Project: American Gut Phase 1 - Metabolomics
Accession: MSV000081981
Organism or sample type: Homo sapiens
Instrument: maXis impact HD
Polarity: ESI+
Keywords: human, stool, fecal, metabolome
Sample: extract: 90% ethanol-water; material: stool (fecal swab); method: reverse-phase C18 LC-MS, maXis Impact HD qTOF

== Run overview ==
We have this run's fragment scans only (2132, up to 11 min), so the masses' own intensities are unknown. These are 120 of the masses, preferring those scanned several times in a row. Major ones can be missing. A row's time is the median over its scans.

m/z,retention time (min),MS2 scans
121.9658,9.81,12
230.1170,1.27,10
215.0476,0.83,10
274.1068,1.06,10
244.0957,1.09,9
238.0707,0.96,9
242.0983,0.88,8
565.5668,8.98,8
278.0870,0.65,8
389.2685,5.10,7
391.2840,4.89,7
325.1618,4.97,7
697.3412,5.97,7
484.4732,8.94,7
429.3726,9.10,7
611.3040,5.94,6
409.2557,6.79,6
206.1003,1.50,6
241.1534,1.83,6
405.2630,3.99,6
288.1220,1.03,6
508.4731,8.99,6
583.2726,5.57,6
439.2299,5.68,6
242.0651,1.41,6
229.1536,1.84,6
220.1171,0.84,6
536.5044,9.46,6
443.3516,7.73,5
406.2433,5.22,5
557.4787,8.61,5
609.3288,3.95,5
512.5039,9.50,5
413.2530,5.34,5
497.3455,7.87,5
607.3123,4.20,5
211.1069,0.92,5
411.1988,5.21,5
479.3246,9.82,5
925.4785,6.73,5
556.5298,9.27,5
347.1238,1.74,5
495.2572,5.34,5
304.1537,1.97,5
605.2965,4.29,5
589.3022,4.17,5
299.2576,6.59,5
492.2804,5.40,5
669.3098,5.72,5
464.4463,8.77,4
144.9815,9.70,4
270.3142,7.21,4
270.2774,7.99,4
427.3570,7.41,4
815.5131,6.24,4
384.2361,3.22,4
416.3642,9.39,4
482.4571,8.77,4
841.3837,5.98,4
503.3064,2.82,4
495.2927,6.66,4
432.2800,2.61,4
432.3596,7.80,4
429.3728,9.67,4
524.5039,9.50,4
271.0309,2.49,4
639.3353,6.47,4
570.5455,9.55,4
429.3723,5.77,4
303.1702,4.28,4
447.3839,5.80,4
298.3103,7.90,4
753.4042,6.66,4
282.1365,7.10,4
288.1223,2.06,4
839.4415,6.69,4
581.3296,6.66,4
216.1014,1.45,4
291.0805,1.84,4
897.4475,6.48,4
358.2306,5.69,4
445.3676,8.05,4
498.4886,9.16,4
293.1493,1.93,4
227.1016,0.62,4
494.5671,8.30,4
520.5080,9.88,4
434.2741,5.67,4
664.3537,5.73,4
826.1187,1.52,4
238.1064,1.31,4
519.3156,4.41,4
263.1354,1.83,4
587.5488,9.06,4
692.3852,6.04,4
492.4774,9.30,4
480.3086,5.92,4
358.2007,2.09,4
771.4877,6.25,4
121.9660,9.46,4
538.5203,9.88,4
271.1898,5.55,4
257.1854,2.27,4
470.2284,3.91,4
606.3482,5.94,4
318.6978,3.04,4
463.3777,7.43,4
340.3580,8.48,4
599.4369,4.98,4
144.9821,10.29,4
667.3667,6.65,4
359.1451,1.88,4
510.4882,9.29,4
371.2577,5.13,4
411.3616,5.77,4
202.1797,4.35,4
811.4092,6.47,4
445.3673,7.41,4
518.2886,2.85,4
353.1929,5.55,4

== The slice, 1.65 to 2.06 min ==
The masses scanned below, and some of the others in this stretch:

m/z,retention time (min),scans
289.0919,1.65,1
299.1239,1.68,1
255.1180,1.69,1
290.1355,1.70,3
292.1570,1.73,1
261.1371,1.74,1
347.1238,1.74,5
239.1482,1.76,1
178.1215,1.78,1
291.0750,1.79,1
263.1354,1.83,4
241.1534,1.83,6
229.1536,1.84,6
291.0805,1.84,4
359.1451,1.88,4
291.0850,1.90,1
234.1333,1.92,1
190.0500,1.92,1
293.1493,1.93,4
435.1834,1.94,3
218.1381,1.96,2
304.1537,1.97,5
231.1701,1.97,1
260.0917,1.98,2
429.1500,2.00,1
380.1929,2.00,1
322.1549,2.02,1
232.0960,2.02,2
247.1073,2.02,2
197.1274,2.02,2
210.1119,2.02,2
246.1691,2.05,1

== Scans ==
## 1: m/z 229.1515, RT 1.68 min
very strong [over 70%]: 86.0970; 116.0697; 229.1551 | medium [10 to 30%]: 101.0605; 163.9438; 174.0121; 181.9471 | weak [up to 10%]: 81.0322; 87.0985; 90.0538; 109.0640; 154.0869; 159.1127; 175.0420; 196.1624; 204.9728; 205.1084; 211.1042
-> Low-mass fragments fit 159.1127 C7H15N2O2+.

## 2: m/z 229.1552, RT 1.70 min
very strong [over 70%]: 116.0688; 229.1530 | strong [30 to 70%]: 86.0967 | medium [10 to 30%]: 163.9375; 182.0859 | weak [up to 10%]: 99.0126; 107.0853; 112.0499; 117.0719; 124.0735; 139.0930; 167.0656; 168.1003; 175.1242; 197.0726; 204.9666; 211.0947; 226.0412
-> Best ion formula, uncertain: C11H21N2O3+.

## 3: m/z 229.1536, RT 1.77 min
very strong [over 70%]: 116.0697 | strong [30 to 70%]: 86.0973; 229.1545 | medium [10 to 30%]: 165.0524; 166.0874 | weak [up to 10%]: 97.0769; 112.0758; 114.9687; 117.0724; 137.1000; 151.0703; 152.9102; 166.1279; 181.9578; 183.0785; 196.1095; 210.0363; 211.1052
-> Likely formula C11H20N2O3 ([M+H]+, ion C11H21N2O3+). Likely class: Carboxylic acids and derivatives. A better scan would help confirm this.
Peak formulas, by exact mass: m/z 229.1545 precursor; m/z 116.0697 C5H10NO2+; m/z 112.0758 C6H10NO+
Chance of each structure for C11H20N2O3 [M+H]+: H-Ile-Pro-OH, CCC(C)C(N)C(=O)N1CCCC1C(=O)O, p=0.12; Leucylproline, CC(C)CC(N)C(=O)N1CCCC1C(=O)O, p=0.11; other, p=0.77

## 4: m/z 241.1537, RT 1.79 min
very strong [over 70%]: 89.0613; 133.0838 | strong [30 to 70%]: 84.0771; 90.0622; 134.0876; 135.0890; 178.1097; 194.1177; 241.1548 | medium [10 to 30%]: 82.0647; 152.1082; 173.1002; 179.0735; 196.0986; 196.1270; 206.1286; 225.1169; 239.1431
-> Best ion formula, uncertain: C12H21N2O3+. A better scan would help confirm this.

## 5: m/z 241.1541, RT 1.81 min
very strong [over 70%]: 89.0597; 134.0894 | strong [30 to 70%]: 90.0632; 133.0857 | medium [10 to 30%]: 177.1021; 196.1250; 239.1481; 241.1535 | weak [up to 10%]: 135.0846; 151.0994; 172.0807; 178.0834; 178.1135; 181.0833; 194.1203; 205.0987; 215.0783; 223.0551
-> Low-mass fragments fit 133.0857 C6H13O3+, 89.0597 C4H9O2+.

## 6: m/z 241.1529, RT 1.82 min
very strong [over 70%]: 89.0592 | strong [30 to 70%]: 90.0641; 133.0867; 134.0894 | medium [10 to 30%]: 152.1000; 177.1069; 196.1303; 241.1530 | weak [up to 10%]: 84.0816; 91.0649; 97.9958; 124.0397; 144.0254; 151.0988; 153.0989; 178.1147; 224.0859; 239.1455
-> Low-mass fragments fit 89.0592 C4H9O2+.

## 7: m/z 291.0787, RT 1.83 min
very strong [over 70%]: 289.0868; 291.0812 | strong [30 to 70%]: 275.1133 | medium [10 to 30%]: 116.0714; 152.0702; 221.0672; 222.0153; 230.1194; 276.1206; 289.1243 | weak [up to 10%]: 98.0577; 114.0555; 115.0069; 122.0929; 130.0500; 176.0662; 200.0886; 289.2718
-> Low-mass fragments fit 152.0702 C8H10NO2+, 130.0500 C5H8NO3+.

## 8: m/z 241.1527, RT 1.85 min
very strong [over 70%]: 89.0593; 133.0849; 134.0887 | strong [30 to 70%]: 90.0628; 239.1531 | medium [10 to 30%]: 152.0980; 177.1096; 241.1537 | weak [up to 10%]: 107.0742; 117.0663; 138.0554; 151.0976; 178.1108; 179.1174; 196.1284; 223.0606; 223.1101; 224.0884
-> Low-mass fragments fit 89.0593 C4H9O2+.

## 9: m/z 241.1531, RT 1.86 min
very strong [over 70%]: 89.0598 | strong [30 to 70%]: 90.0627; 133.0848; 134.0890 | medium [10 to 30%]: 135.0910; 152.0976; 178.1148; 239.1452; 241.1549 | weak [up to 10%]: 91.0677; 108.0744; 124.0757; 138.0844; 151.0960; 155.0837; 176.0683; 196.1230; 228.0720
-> Best ion formula, uncertain: C12H21N2O3+. A better scan would help confirm this.

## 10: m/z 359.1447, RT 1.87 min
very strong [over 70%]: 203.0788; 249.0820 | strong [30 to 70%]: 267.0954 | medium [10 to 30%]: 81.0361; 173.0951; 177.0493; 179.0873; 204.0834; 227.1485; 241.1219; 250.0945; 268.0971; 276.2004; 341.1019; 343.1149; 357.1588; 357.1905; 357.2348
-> Best ion formula, uncertain: C15H23N2O8+. This spectrum alone may not be enough to confirm it.

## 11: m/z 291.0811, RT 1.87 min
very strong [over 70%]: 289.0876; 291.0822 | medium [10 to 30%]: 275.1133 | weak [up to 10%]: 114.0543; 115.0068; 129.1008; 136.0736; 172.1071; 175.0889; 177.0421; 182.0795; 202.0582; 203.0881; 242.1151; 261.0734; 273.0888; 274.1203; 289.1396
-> Low-mass fragments fit 114.0543 C5H8NO2+.

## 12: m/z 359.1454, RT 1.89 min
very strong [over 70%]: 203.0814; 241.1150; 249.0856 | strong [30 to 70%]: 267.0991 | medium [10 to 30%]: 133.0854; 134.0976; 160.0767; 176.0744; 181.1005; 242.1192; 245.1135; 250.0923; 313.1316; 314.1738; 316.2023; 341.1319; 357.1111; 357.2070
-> Low-mass fragments fit 133.0854 C6H13O3+.

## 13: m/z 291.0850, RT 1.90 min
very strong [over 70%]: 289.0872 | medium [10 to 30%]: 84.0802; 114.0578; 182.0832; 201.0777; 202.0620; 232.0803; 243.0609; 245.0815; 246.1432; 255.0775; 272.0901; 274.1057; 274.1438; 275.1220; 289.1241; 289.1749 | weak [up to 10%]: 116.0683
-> Low-mass fragments fit 84.0802 C5H10N+.

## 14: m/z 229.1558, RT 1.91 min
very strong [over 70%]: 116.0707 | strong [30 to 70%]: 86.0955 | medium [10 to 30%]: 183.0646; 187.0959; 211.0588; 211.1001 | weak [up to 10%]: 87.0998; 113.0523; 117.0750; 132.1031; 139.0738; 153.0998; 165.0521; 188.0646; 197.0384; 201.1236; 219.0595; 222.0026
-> Low-mass fragments fit 116.0707 C5H10NO2+.

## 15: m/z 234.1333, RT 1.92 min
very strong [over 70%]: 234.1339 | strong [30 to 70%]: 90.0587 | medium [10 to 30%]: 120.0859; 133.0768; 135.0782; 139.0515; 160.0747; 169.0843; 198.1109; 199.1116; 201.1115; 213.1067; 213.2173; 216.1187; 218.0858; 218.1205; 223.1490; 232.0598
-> Best ion formula, uncertain: C10H20NO5+.

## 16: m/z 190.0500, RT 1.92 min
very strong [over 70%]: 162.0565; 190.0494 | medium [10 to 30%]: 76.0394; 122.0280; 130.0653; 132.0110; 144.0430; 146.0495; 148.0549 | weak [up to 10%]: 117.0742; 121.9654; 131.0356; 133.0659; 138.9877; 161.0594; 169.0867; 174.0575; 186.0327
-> Ion formula C10H8NO3+; adduct and structure open. A better scan would help confirm this.

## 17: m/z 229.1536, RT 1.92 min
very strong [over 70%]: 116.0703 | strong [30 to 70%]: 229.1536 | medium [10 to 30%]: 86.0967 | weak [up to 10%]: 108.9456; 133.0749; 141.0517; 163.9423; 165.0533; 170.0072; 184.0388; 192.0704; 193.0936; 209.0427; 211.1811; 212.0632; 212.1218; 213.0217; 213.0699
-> Likely formula C11H20N2O3 ([M+H]+, ion C11H21N2O3+). Likely class: Carboxylic acids and derivatives. A better scan would help confirm this.
Peak formulas, by exact mass: m/z 229.1536 precursor; m/z 133.0749 C8H9N2+; m/z 116.0703 C5H10NO2+; m/z 86.0967 C5H12N+
Chance of each structure for C11H20N2O3 [M+H]+: Leucylproline, CC(C)CC(N)C(=O)N1CCCC1C(=O)O, p=0.11; H-Ile-Pro-OH, CCC(C)C(N)C(=O)N1CCCC1C(=O)O, p=0.10; other, p=0.79

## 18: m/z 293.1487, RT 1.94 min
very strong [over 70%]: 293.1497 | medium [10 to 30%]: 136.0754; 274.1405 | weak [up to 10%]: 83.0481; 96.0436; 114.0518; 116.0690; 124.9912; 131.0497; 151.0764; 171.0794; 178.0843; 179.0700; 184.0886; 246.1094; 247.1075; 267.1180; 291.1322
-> Losses from the precursor: C2H6O to 247.1075. Low-mass fragments fit 136.0754 C8H10NO+.

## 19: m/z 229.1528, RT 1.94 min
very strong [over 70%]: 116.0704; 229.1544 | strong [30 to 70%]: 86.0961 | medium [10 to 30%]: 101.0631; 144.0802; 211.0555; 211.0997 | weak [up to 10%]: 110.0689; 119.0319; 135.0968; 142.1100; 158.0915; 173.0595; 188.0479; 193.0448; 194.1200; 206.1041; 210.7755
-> Low-mass fragments fit 158.0915 C6H12N3O2+, 116.0704 C5H10NO2+, 86.0961 C5H12N+.

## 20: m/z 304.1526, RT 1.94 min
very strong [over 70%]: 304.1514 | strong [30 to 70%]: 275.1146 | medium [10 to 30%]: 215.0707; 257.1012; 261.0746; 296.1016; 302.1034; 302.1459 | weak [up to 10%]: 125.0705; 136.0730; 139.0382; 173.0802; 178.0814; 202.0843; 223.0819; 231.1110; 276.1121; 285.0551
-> Low-mass fragments fit 125.0705 C6H9N2O+.

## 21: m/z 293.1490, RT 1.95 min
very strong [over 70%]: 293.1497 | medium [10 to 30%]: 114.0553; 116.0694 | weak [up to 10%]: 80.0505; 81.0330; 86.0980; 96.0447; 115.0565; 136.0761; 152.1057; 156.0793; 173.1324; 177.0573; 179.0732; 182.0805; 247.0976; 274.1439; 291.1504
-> Best ion formula, uncertain: C15H21N2O4+. This spectrum alone may not be enough to confirm it.

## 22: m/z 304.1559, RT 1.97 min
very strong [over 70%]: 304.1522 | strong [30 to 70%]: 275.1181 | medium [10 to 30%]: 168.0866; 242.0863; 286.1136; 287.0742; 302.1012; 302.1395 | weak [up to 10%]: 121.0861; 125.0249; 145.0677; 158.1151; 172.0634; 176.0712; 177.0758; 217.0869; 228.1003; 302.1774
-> No annotation.

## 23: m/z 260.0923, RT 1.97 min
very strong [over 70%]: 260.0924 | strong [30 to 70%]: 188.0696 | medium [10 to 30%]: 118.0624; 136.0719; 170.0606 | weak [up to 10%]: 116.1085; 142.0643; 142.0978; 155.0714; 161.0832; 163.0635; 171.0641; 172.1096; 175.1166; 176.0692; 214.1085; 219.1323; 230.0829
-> Best ion formula, uncertain: C14H14NO4+. A better scan would help confirm this.

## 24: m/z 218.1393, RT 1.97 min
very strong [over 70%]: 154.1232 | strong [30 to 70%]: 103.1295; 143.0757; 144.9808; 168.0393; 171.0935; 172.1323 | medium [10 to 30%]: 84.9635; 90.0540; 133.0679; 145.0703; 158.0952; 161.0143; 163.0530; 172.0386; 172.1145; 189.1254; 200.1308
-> Best ion formula, uncertain: C10H20NO4+.

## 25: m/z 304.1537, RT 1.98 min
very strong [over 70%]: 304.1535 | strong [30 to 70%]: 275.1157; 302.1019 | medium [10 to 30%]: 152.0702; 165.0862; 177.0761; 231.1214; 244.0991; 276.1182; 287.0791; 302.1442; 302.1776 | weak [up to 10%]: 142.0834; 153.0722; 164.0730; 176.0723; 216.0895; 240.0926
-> Best ion formula, uncertain: C17H22NO4+.

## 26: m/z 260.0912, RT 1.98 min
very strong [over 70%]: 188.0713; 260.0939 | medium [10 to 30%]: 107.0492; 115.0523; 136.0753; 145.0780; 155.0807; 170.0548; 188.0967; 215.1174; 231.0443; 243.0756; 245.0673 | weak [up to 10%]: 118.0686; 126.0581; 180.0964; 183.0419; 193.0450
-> Low-mass fragments fit 136.0753 C8H10NO+, 107.0492 C7H7O+.

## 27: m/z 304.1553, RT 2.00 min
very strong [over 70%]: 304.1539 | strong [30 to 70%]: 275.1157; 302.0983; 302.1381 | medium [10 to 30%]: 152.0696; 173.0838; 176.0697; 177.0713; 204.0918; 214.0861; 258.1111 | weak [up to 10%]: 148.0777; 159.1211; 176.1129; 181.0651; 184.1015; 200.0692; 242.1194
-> Best ion formula, uncertain: C17H22NO4+. A better scan would help confirm this.

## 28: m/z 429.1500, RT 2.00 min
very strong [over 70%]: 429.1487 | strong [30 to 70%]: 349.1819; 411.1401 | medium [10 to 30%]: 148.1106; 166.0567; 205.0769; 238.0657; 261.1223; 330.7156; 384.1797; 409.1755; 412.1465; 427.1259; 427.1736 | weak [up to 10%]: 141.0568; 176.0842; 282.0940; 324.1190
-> Losses from the precursor: H2O to 411.1401.

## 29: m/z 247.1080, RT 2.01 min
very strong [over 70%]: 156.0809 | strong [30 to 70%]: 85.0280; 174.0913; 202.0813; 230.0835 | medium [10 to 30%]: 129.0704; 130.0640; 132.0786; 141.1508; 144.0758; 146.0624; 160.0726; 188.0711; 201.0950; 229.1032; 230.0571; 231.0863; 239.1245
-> Low-mass fragments fit 156.0809 C11H10N+, 85.0280 C4H5O2+. Ranked ion formulas (unconfirmed): C13H15N2O3+ 0.23.

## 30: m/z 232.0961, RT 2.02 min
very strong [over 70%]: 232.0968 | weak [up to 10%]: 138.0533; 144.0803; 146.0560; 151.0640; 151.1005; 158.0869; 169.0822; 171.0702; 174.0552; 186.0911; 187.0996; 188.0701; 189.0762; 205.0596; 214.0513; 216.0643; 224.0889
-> Best ion formula, uncertain: C13H14NO3+.

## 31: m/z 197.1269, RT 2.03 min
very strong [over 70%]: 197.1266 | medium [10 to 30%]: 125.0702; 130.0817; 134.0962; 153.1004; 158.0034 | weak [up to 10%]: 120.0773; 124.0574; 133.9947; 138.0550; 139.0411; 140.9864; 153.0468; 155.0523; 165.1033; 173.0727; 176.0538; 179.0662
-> Low-mass fragments fit 138.0550 C7H8NO2+, 134.0962 C9H12N+.

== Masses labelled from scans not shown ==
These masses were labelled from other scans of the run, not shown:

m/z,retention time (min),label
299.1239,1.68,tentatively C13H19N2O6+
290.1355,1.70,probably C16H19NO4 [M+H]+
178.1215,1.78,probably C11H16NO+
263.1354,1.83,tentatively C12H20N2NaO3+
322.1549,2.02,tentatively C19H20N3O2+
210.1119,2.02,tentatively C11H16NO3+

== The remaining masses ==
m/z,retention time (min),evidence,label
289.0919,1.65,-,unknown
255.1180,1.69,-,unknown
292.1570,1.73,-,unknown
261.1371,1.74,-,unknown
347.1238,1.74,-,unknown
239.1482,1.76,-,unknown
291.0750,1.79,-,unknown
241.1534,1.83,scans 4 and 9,tentatively C12H21N2O3+
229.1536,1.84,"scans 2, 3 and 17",probably C11H20N2O3 [M+H]+
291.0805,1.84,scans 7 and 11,unknown
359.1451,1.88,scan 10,tentatively C15H23N2O8+
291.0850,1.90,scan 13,unknown
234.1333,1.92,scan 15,tentatively C10H20NO5+
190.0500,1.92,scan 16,probably C10H8NO3+
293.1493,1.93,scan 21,tentatively C15H21N2O4+
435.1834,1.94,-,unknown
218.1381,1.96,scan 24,tentatively C10H20NO4+
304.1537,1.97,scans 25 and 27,tentatively C17H22NO4+
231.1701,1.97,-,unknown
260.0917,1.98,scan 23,tentatively C14H14NO4+
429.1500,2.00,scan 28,unknown
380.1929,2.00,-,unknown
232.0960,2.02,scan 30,tentatively C13H14NO3+
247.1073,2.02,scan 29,unknown
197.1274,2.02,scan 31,unknown
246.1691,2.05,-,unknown